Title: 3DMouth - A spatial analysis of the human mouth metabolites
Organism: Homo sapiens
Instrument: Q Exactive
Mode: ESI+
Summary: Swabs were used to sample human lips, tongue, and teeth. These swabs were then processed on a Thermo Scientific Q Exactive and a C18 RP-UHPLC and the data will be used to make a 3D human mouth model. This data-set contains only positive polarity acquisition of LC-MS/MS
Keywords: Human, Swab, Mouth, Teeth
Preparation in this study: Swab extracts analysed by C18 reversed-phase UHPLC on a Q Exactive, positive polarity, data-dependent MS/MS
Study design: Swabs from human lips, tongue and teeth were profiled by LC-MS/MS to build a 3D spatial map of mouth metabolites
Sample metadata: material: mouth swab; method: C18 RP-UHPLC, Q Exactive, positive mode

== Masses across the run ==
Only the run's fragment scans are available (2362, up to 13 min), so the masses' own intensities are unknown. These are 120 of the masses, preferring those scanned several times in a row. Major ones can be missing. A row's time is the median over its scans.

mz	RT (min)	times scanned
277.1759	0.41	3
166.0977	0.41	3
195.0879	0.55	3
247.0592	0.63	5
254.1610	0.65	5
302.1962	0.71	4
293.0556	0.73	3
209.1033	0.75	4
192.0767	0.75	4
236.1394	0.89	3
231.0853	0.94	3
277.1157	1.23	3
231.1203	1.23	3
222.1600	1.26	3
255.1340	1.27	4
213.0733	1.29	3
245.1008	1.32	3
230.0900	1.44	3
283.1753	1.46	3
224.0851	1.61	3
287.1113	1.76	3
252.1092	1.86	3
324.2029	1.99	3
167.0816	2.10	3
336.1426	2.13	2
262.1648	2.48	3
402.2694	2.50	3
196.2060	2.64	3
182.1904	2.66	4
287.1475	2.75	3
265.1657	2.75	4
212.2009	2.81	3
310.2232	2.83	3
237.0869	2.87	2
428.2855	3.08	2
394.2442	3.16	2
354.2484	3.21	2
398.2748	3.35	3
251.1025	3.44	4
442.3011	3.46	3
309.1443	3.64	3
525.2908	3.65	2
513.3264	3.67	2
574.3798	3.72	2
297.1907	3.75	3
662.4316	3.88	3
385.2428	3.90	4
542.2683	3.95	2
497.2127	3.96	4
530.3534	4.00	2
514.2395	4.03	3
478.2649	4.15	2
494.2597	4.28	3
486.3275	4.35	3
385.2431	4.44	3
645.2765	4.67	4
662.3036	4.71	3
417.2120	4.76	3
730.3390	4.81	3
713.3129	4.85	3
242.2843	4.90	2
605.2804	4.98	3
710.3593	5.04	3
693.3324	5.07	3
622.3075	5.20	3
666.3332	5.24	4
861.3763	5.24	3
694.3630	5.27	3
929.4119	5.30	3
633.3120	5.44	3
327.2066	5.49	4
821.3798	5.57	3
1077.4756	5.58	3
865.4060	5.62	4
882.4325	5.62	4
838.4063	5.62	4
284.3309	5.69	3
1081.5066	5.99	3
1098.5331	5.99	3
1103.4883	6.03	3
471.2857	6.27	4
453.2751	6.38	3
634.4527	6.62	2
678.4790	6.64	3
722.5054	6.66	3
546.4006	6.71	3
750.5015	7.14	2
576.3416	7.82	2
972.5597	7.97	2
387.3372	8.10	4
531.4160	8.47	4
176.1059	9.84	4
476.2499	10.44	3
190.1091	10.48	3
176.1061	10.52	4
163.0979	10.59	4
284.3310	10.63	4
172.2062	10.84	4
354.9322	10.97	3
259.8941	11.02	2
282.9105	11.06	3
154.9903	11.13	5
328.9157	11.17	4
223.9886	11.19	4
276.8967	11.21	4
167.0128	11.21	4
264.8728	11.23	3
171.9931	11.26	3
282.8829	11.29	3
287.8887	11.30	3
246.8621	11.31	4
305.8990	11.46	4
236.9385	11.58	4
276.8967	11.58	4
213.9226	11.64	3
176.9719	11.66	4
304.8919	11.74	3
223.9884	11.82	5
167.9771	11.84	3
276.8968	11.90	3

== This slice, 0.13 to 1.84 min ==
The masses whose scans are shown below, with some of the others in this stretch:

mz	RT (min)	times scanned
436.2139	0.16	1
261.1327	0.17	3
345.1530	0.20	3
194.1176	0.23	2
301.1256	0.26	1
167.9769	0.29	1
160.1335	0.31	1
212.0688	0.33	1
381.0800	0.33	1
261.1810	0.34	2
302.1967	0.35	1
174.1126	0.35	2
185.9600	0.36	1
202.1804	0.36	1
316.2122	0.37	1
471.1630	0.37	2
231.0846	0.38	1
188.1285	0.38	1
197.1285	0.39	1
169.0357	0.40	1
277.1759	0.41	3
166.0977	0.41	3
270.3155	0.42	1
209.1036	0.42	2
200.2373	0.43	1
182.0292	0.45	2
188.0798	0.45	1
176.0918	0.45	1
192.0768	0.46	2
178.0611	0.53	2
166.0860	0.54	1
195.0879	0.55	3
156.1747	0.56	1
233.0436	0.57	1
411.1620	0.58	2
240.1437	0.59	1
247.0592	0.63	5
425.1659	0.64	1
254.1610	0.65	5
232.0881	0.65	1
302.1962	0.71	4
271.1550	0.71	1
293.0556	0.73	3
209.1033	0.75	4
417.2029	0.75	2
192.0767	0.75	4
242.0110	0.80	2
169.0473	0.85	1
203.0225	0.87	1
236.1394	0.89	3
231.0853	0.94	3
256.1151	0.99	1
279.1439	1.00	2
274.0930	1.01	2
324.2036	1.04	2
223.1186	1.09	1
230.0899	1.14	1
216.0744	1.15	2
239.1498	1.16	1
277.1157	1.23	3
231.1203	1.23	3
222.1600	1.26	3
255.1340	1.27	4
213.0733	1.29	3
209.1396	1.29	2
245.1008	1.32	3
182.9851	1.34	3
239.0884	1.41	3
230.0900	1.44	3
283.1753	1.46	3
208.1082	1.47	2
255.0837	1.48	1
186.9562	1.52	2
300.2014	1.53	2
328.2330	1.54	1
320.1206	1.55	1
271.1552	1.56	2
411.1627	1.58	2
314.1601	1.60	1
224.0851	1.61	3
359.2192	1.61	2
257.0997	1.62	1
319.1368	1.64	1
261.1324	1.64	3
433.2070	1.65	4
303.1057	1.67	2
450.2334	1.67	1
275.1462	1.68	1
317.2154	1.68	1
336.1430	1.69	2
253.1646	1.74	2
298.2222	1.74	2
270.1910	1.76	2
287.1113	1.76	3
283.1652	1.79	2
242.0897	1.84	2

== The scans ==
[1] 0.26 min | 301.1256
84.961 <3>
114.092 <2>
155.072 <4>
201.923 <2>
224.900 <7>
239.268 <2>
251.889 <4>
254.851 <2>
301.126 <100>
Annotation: Tentative composition C12H22NaO7+. A better scan would help confirm this.

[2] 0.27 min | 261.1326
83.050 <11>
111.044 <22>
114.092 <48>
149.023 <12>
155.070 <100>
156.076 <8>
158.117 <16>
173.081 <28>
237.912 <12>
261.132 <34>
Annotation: Likely magnesium adduct ion: MgC12H19N3O2+. Estimated probability 0.65.

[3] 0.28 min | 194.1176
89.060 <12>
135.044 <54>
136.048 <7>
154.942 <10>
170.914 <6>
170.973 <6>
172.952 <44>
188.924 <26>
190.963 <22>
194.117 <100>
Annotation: Ion formula C11H16NO2+; adduct and structure open. A better scan would help confirm this.

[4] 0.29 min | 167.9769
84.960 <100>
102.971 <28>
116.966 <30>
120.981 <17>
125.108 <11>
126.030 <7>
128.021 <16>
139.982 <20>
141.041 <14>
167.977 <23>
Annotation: Likely inorganic or metal-containing ion. A better scan would help confirm this. Estimated probability 0.78.

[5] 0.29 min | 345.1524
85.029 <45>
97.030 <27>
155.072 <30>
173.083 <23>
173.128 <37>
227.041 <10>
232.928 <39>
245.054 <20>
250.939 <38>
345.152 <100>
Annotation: Small ions: 97.030 C5H5O2+, 85.029 C4H5O2+.

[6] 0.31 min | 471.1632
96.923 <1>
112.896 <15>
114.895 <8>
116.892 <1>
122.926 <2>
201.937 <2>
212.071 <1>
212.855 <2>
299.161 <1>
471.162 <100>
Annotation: Ion formula C20H32KO10+; adduct and structure open. Another ion of the same compound would help confirm this.

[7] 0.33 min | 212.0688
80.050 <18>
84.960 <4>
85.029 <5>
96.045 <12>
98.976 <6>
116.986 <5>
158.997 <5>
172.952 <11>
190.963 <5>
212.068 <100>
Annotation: Tentative composition C8H15KNO3+. Another ion of the same compound would help confirm this.

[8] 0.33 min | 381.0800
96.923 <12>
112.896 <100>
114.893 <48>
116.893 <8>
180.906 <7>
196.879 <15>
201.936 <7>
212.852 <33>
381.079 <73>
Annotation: Likely inorganic or metal-containing ion. Estimated probability 0.80.

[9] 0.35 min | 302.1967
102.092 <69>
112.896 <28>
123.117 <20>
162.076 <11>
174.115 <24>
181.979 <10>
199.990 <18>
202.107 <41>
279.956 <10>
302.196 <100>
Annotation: C15H28NO5+; most likely C15H27NO5 as [M+H]+. No structure assigned. Estimated probability 0.86.
Possible structures for C15H27NO5 [M+H]+ (probability):
CC1(C)CC(O)CC(C)(C)N1CCOC(=O)CCC(=O)O: 0.28
none of these: 0.72
Peaks:
302.196: precursor
202.107: C9H16NO4+
162.076: C6H12NO4+
123.117: C9H15+
102.092: C5H12NO+

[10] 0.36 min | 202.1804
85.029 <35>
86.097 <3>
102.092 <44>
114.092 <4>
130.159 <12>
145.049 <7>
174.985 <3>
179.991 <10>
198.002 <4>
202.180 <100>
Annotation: Tentatively 4-Hydroxy-1-(2-hydroxyethyl)-2,2,6,6-tetramethylpiperidine, CC1(C)CC(O)CC(C)(C)N1CCO (C11H23NO2, [M+H]+). Estimated probability 0.67.
Possible structures for C11H23NO2 [M+H]+ (probability):
4-Hydroxy-1-(2-hydroxyethyl)-2,2,6,6-tetramethylpiperidine, CC1(C)CC(O)CC(C)(C)N1CCO: 0.67
none of these: 0.33
Peaks:
202.180: precursor
130.159: C8H20N+ (loss of C3H4O2)
114.092: C6H12NO+ (loss of C5H12O)
102.092: C5H12NO+
86.097: C5H12N+
85.029: C4H5O2+

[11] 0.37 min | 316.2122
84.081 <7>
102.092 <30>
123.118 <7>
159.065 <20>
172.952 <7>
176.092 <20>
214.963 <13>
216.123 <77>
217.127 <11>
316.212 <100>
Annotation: Tentatively COC(=O)CCC(=O)OCCN1C(C)(C)CC(O)CC1(C)C (C16H29NO5, [M+H]+). Estimated probability 0.63.
Possible structures for C16H29NO5 [M+H]+ (probability):
COC(=O)CCC(=O)OCCN1C(C)(C)CC(O)CC1(C)C: 0.63
C=C(CC(=O)OC)OOCCN1C(C)(C)CC(O)CC1(C)C: 0.06
COC(=O)CCC(=O)OCCN1C(C)(C)CCC(O)C1(C)C: 0.03
none of these: 0.28
Peaks:
316.212: precursor
216.123: C10H18NO4+
176.092: C7H14NO4+
159.065: C7H11O4+
123.118: C9H15+
102.092: C5H12NO+
84.081: C5H10N+

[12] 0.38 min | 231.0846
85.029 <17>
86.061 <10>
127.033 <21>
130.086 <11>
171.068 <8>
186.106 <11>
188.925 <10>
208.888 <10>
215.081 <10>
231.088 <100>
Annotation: Tentative composition C9H12N4NaO2+. Another ion of the same compound would help confirm this.

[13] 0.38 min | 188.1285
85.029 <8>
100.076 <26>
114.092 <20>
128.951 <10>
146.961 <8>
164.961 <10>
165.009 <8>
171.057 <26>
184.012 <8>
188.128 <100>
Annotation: Tentative composition C9H18NO3+.

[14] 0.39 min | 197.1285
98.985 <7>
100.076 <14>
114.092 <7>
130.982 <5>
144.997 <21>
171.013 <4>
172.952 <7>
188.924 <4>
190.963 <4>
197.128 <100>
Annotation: Tentative composition C10H17N2O2+. A better scan would help confirm this.

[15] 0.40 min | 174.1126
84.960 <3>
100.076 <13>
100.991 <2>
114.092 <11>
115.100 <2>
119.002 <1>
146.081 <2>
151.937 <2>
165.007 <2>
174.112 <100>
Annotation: C8H16NO3+; most likely C8H15NO3 as [M+H]+. No structure assigned. Estimated probability 0.88.
Peaks:
174.112: precursor
146.081: C6H12NO3+ (loss of C2H4)
114.092: C6H12NO+ (loss of C2H4O2)
100.076: C5H10NO+ (loss of C3H6O2)

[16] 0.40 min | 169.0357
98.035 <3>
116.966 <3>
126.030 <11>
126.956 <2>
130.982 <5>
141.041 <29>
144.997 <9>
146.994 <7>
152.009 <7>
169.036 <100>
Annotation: Tentatively Uric acid, O=c1[nH]c(=O)c2[nH]c(O)nc2[nH]1 or a related isomer (C5H4N4O3, [M+H]+). A better scan would help confirm this. Estimated probability 0.57.
Possible structures for C5H4N4O3 [M+H]+ (probability):
Uric acid, O=c1[nH]c(=O)c2[nH]c(O)nc2[nH]1: 0.43
2,4-dihydro-1H-pyrazolo[4,3-d]pyrimidine-3,5,7-trione, O=c1[nH]c(=O)c2[nH][nH]c(=O)c2[nH]1: 0.03
none of these: 0.54
Peaks:
169.036: precursor
141.041: C4H5N4O2+ (loss of CO)
126.030: C4H4N3O2+ (loss of HNCO)
98.035: C3H4N3O+ (loss of C2HNO2)

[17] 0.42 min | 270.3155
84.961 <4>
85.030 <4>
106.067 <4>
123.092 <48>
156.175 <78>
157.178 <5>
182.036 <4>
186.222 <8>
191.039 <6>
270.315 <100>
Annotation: Tentative composition C18H40N+. Estimated probability 0.81.
Peaks:
270.315: precursor
186.222: C12H28N+ (loss of C6H12)
156.175: C10H22N+

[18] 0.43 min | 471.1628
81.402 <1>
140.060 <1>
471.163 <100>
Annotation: Ion formula C20H32KO10+; adduct and structure open. Another ion of the same compound would help confirm this.

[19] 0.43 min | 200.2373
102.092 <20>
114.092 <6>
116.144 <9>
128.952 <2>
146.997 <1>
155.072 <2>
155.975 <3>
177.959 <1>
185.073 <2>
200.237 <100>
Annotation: Tentative composition C13H30N+. A better scan would help confirm this.

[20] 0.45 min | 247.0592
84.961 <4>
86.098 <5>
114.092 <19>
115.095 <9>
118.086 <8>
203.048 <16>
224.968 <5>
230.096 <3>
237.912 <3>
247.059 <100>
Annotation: Tentative composition C9H12KN4O2+. Another ion of the same compound would help confirm this.

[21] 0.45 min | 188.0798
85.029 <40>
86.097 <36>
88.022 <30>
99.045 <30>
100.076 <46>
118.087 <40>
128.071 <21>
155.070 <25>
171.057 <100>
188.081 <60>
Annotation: Ion formula C8H11N3NaO+; adduct and structure open. Another ion of the same compound would help confirm this. Some main peaks are unassigned, so the spectrum may be mixed.

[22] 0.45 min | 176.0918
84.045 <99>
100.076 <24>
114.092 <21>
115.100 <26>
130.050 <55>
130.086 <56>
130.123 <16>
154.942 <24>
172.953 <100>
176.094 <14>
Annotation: Ion formula C7H14NO4+; adduct and structure open. Estimated probability 1.00. Class: Carboxylic acids and derivatives.
Peaks:
176.094: precursor
130.086: C6H12NO2+ (loss of CH2O2)
130.050: C5H8NO3+ (loss of C2H6O)
114.092: C6H12NO+ (loss of CH2O3)
100.076: C5H10NO+ (loss of C2H4O3)
84.045: C4H6NO+ (loss of C3H8O3)

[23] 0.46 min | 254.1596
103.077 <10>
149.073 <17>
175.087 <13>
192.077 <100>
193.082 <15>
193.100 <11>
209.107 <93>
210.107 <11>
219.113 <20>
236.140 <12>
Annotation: Small ions: 103.077 C5H11O2+.

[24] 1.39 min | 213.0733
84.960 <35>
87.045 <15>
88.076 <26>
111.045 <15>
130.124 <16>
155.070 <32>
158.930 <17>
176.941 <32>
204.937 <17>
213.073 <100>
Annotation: Tentative composition C8H14NaO5+. A better scan would help confirm this.

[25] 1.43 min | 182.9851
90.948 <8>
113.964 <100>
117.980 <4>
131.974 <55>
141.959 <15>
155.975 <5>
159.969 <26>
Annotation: Likely inorganic or metal-containing ion. Estimated probability 0.80.

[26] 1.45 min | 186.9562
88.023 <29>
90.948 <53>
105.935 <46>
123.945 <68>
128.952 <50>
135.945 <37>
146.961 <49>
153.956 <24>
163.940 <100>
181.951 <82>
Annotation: Likely inorganic or metal-containing ion. Estimated probability 0.80.

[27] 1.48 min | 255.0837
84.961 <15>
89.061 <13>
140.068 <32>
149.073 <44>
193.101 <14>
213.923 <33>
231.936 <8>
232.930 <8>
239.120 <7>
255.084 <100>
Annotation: Tentative composition C10H16NaO6+. Another ion of the same compound would help confirm this. Some main peaks are unassigned, so the spectrum may be mixed.

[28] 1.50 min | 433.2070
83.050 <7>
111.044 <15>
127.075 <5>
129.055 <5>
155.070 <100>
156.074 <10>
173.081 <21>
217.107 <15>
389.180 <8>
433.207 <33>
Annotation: Tentatively 1,4,7,14,17,20-hexaoxacyclohexacosane-8,13,21,26-tetrone, O=C1CCCCC(=O)OCCOCCOC(=O)CCCCC(=O)OCCOCCO1 (C20H32O10, [M+H]+). Estimated probability 0.67. Class: Carboxylic acids and derivatives.
Possible structures for C20H32O10 [M+H]+ (probability):
1,4,7,14,17,20-hexaoxacyclohexacosane-8,13,21,26-tetrone, O=C1CCCCC(=O)OCCOCCOC(=O)CCCCC(=O)OCCOCCO1: 0.67
none of these: 0.33
Peaks:
433.207: precursor
389.180: C18H29O9+ (loss of C2H4O)
217.107: C10H17O5+
129.055: C6H9O3+
127.075: C7H11O2+
111.044: C6H7O2+
83.050: C5H7O+

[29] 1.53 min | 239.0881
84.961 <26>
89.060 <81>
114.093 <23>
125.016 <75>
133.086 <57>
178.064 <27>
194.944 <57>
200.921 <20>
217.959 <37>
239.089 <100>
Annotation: Tentative composition C10H16NaO5+. Another ion of the same compound would help confirm this. Some main peaks are unassigned, so the spectrum may be mixed.

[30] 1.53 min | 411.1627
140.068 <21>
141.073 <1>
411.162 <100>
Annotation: Ion formula C18H28NaO9+; adduct and structure open. Another ion of the same compound would help confirm this.

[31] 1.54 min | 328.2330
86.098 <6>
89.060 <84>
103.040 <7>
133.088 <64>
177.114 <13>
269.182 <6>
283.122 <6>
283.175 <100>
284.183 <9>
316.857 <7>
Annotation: Tentatively CCOCCOCCOCCOCCOCCOCCO (C14H30O7, [M+NH4]+). Estimated probability 0.62. Class: Organooxygen compounds.
Possible structures for C14H30O7 [M+NH4]+ (probability):
CCOCCOCCOCCOCCOCCOCCO: 0.62
none of these: 0.38
Peaks:
283.175: C12H27O7+ (loss of C2H7N)
177.114: C8H17O4+
103.040: C4H7O3+
89.060: C4H9O2+

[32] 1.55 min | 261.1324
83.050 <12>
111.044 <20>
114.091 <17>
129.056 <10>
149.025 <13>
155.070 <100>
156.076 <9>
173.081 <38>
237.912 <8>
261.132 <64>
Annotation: Likely magnesium adduct ion: MgC12H19N3O2+. Estimated probability 0.65.

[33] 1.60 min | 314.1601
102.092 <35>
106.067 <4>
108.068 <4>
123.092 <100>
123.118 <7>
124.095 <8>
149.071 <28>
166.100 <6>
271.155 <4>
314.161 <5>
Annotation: Tentative composition C15H24NO6+. The call may need more than this one scan. Some main peaks are unassigned, so the spectrum may be mixed.

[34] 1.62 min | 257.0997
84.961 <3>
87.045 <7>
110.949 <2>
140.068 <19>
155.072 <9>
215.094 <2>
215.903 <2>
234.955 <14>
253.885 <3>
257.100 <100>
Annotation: Tentative composition C10H18NaO6+. Another ion of the same compound would help confirm this.

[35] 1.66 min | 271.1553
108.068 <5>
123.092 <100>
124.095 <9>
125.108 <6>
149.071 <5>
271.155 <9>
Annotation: Tentative composition C15H19N4O+. Estimated probability 0.54.
Possible structures for C15H18N4O [M+H]+ (probability):
1,3-bis(5-amino-2-methylphenyl)urea, Cc1ccc(N)cc1NC(=O)Nc1cc(N)ccc1C: 0.23
1,3-bis(3-amino-4-methylphenyl)urea, Cc1ccc(NC(=O)Nc2ccc(C)c(N)c2)cc1N: 0.07
none of these: 0.70
Peaks:
271.155: precursor
149.071: C8H9N2O+
125.108: C7H13N2+
123.092: C7H11N2+

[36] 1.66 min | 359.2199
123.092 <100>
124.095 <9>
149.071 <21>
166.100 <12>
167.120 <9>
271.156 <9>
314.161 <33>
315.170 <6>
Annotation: Tentative composition C18H27N6O2+. Estimated probability 0.65.
Peaks:
314.161: C16H20N5O2+ (loss of C2H7N)
271.156: C15H19N4O+ (loss of C3H8N2O)
149.071: C8H9N2O+
123.092: C7H11N2+

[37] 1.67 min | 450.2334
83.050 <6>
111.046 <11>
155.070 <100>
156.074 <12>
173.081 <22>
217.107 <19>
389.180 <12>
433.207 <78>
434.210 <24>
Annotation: Likely 1,4,7,14,17,20-hexaoxacyclohexacosane-8,13,21,26-tetrone, O=C1CCCCC(=O)OCCOCCOC(=O)CCCCC(=O)OCCOCCO1 (C20H32O10, [M+NH4]+). Estimated probability 0.74.
Possible structures for C20H32O10 [M+NH4]+ (probability):
1,4,7,14,17,20-hexaoxacyclohexacosane-8,13,21,26-tetrone, O=C1CCCCC(=O)OCCOCCOC(=O)CCCCC(=O)OCCOCCO1: 0.74
none of these: 0.26
Peaks:
433.207: C20H33O10+ (loss of NH3)
389.180: C18H29O9+ (loss of C2H7NO)
217.107: C10H17O5+
111.046: C6H7O2+
83.050: C5H7O+

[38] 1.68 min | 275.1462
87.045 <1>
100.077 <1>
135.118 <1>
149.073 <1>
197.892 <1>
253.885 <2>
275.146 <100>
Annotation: Ion formula C11H24NaO6+; adduct and structure open. Another ion of the same compound would help confirm this.

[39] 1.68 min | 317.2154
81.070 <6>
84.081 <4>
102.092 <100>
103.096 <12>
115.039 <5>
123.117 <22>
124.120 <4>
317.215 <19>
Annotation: C16H30NO5+; most likely C16H29NO5 as [M+H]+. No structure assigned. The selected precursor is its M+1 isotope peak. Estimated probability 0.85.

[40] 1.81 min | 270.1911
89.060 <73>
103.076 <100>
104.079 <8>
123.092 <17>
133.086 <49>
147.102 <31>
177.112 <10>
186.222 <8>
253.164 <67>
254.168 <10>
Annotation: Best structure, with high confidence: 2,5,8,11,14-Pentaoxahexadecan-16-ol, COCCOCCOCCOCCOCCO (C11H24O6, [M+NH4]+). Estimated probability 0.94. Class: Organooxygen compounds.
Possible structures for C11H24O6 [M+NH4]+ (probability):
2,5,8,11,14-Pentaoxahexadecan-16-ol, COCCOCCOCCOCCOCCO: 0.94
none of these: 0.06
Peaks:
253.164: C11H25O6+ (loss of NH3)
177.112: C8H17O4+
147.102: C7H15O3+ (piece *CCOCCOCCOC)
103.076: C5H11O2+ (piece *CCOCCOC)
89.060: C4H9O2+

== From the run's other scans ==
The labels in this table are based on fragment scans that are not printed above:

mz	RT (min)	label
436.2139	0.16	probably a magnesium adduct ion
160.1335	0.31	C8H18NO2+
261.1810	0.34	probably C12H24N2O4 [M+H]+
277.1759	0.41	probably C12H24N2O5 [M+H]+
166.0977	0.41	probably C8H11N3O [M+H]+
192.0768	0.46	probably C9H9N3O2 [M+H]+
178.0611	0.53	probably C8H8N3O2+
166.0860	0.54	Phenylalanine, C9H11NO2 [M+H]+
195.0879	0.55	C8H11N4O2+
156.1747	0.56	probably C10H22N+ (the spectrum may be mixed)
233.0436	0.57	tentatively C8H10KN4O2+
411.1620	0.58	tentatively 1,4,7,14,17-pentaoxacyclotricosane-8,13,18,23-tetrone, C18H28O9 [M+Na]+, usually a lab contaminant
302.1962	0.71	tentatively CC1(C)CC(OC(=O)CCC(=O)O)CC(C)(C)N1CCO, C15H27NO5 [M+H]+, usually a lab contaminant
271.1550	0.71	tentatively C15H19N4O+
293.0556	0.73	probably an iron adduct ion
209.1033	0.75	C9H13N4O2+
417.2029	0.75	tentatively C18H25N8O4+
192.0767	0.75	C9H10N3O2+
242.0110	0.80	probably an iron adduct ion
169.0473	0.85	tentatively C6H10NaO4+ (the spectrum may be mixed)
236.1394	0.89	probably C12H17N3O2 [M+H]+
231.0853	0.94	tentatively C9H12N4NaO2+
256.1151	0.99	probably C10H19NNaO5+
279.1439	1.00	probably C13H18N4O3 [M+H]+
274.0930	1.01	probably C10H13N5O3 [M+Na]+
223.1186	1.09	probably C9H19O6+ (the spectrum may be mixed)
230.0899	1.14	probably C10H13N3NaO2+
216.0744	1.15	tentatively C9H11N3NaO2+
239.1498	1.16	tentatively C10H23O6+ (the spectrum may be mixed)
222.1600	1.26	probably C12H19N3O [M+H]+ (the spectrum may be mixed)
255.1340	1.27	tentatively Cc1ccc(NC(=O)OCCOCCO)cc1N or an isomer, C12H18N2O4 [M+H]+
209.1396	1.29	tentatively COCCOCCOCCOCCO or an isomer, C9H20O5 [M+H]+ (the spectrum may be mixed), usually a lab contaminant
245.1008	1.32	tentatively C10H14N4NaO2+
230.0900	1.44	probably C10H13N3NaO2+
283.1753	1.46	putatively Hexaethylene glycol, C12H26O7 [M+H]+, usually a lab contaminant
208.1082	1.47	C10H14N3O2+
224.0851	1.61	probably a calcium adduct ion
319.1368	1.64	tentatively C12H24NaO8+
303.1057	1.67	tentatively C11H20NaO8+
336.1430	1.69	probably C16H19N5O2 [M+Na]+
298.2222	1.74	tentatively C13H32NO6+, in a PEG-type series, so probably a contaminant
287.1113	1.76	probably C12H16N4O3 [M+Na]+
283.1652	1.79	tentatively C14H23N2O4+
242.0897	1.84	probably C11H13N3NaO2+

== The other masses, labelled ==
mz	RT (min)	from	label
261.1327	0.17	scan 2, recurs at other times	probably a magnesium adduct ion (perhaps background, or a peak's tail)
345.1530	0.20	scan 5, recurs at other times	unlabelled (perhaps background, or a peak's tail)
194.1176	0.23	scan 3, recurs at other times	probably C11H16NO2+ (perhaps background, or a peak's tail)
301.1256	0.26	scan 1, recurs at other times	tentatively C12H22NaO7+ (perhaps background, or a peak's tail)
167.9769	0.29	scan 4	probably an inorganic or metal-containing ion
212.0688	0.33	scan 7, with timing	probably [M+K]+ of the molecule that gives 174.1126 (C8H15NO3)
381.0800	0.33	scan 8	probably an inorganic or metal-containing ion
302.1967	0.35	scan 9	probably C15H27NO5 [M+H]+
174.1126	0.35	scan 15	probably C8H15NO3 [M+H]+
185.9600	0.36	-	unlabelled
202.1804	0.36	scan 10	tentatively 4-Hydroxy-1-(2-hydroxyethyl)-2,2,6,6-tetramethylpiperidine, C11H23NO2 [M+H]+, usually a lab contaminant
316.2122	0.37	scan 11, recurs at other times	tentatively COC(=O)CCC(=O)OCCN1C(C)(C)CC(O)CC1(C)C, C16H29NO5 [M+H]+, usually a lab contaminant (perhaps background, or a peak's tail)
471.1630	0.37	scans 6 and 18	probably C20H32KO10+
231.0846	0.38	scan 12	tentatively C9H12N4NaO2+
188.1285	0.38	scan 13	tentatively C9H18NO3+
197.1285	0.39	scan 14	tentatively C10H17N2O2+
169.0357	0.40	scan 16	tentatively Uric acid or an isomer, C5H4N4O3 [M+H]+
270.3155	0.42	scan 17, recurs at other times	tentatively C18H40N+ (perhaps background, or a peak's tail)
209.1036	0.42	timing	probably [M+NH4]+ of the molecule that gives 192.0768 (C9H9N3O2)
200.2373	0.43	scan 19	tentatively C13H30N+
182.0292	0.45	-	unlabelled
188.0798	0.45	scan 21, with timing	probably [M+Na]+ of the molecule that gives 166.0977 (C8H11N3O)
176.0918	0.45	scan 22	C7H14NO4+
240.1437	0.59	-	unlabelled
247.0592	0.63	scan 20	tentatively C9H12KN4O2+
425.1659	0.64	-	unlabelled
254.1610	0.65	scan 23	unlabelled
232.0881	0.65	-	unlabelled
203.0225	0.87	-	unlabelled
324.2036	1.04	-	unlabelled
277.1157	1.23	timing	probably [M+Na]+ of the molecule that gives 255.1340 (tentatively Cc1ccc(NC(=O)OCCOCCO)cc1N or an isomer)
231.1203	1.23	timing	probably [M+Na]+ of the molecule that gives 209.1396 (tentatively COCCOCCOCCOCCO or an isomer), usually a lab contaminant
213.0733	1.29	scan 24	tentatively C8H14NaO5+
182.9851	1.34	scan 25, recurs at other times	probably an inorganic or metal-containing ion (perhaps background, or a peak's tail)
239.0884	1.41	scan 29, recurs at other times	tentatively C10H16NaO5+ (the spectrum may be mixed) (perhaps background, or a peak's tail)
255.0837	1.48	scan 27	tentatively C10H16NaO6+ (the spectrum may be mixed)
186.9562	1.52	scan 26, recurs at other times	probably an inorganic or metal-containing ion (perhaps background, or a peak's tail)
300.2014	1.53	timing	probably [M+NH4]+ of the molecule that gives 283.1753 (putatively Hexaethylene glycol), usually a lab contaminant
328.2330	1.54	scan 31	tentatively CCOCCOCCOCCOCCOCCOCCO, C14H30O7 [M+NH4]+, usually a lab contaminant
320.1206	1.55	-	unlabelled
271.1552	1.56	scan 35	tentatively C15H19N4O+
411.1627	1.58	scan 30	probably C18H28NaO9+
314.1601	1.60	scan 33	tentatively C15H24NO6+ (the spectrum may be mixed)
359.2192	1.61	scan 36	tentatively C18H27N6O2+
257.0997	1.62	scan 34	tentatively C10H18NaO6+
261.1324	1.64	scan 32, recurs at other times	probably a magnesium adduct ion (perhaps background, or a peak's tail)
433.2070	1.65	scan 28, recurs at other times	tentatively 1,4,7,14,17,20-hexaoxacyclohexacosane-8,13,21,26-tetrone, C20H32O10 [M+H]+, usually a lab contaminant (perhaps background, or a peak's tail)
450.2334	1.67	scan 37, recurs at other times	likely 1,4,7,14,17,20-hexaoxacyclohexacosane-8,13,21,26-tetrone, C20H32O10 [M+NH4]+, usually a lab contaminant (perhaps background, or a peak's tail)
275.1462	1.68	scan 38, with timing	probably [M+Na]+ of the molecule that gives 270.1910 (2,5,8,11,14-Pentaoxahexadecan-16-ol), usually a lab contaminant
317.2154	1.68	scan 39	perhaps an isotope peak of C16H30NO5+
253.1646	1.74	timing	probably [M+H]+ of the molecule that gives 270.1910 (2,5,8,11,14-Pentaoxahexadecan-16-ol), usually a lab contaminant
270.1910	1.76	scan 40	2,5,8,11,14-Pentaoxahexadecan-16-ol, C11H24O6 [M+NH4]+, usually a lab contaminant

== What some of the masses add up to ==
- At 0.35 min, 2 masses probably come from one molecule, C8H15NO3: 174.1126 [M+H]+ and 212.0688 [M+K]+.
- At 0.41 min, 2 masses probably come from one molecule, C8H11N3O: 166.0977 [M+H]+ and 188.0798 [M+Na]+.
- At 0.46 min, 2 masses probably come from one molecule, C9H9N3O2: 192.0768 [M+H]+ and 209.1036 [M+NH4]+.
- At 1.27 min, 2 masses probably come from one molecule, tentatively Cc1ccc(NC(=O)OCCOCCO)cc1N or an isomer (C12H18N2O4): 255.1340 [M+H]+ and 277.1157 [M+Na]+.
- At 1.29 min, 2 masses probably come from one molecule, tentatively COCCOCCOCCOCCO or an isomer (C9H20O5), usually a lab contaminant: 209.1396 [M+H]+ and 231.1203 [M+Na]+.
- At 1.46 min, 2 masses probably come from one molecule, putatively Hexaethylene glycol (C12H26O7), usually a lab contaminant: 283.1753 [M+H]+ and 300.2014 [M+NH4]+.
- At 1.76 min, 3 masses probably come from one molecule, 2,5,8,11,14-Pentaoxahexadecan-16-ol (C11H24O6), usually a lab contaminant: 270.1910 [M+NH4]+, 253.1646 [M+H]+ and 275.1462 [M+Na]+.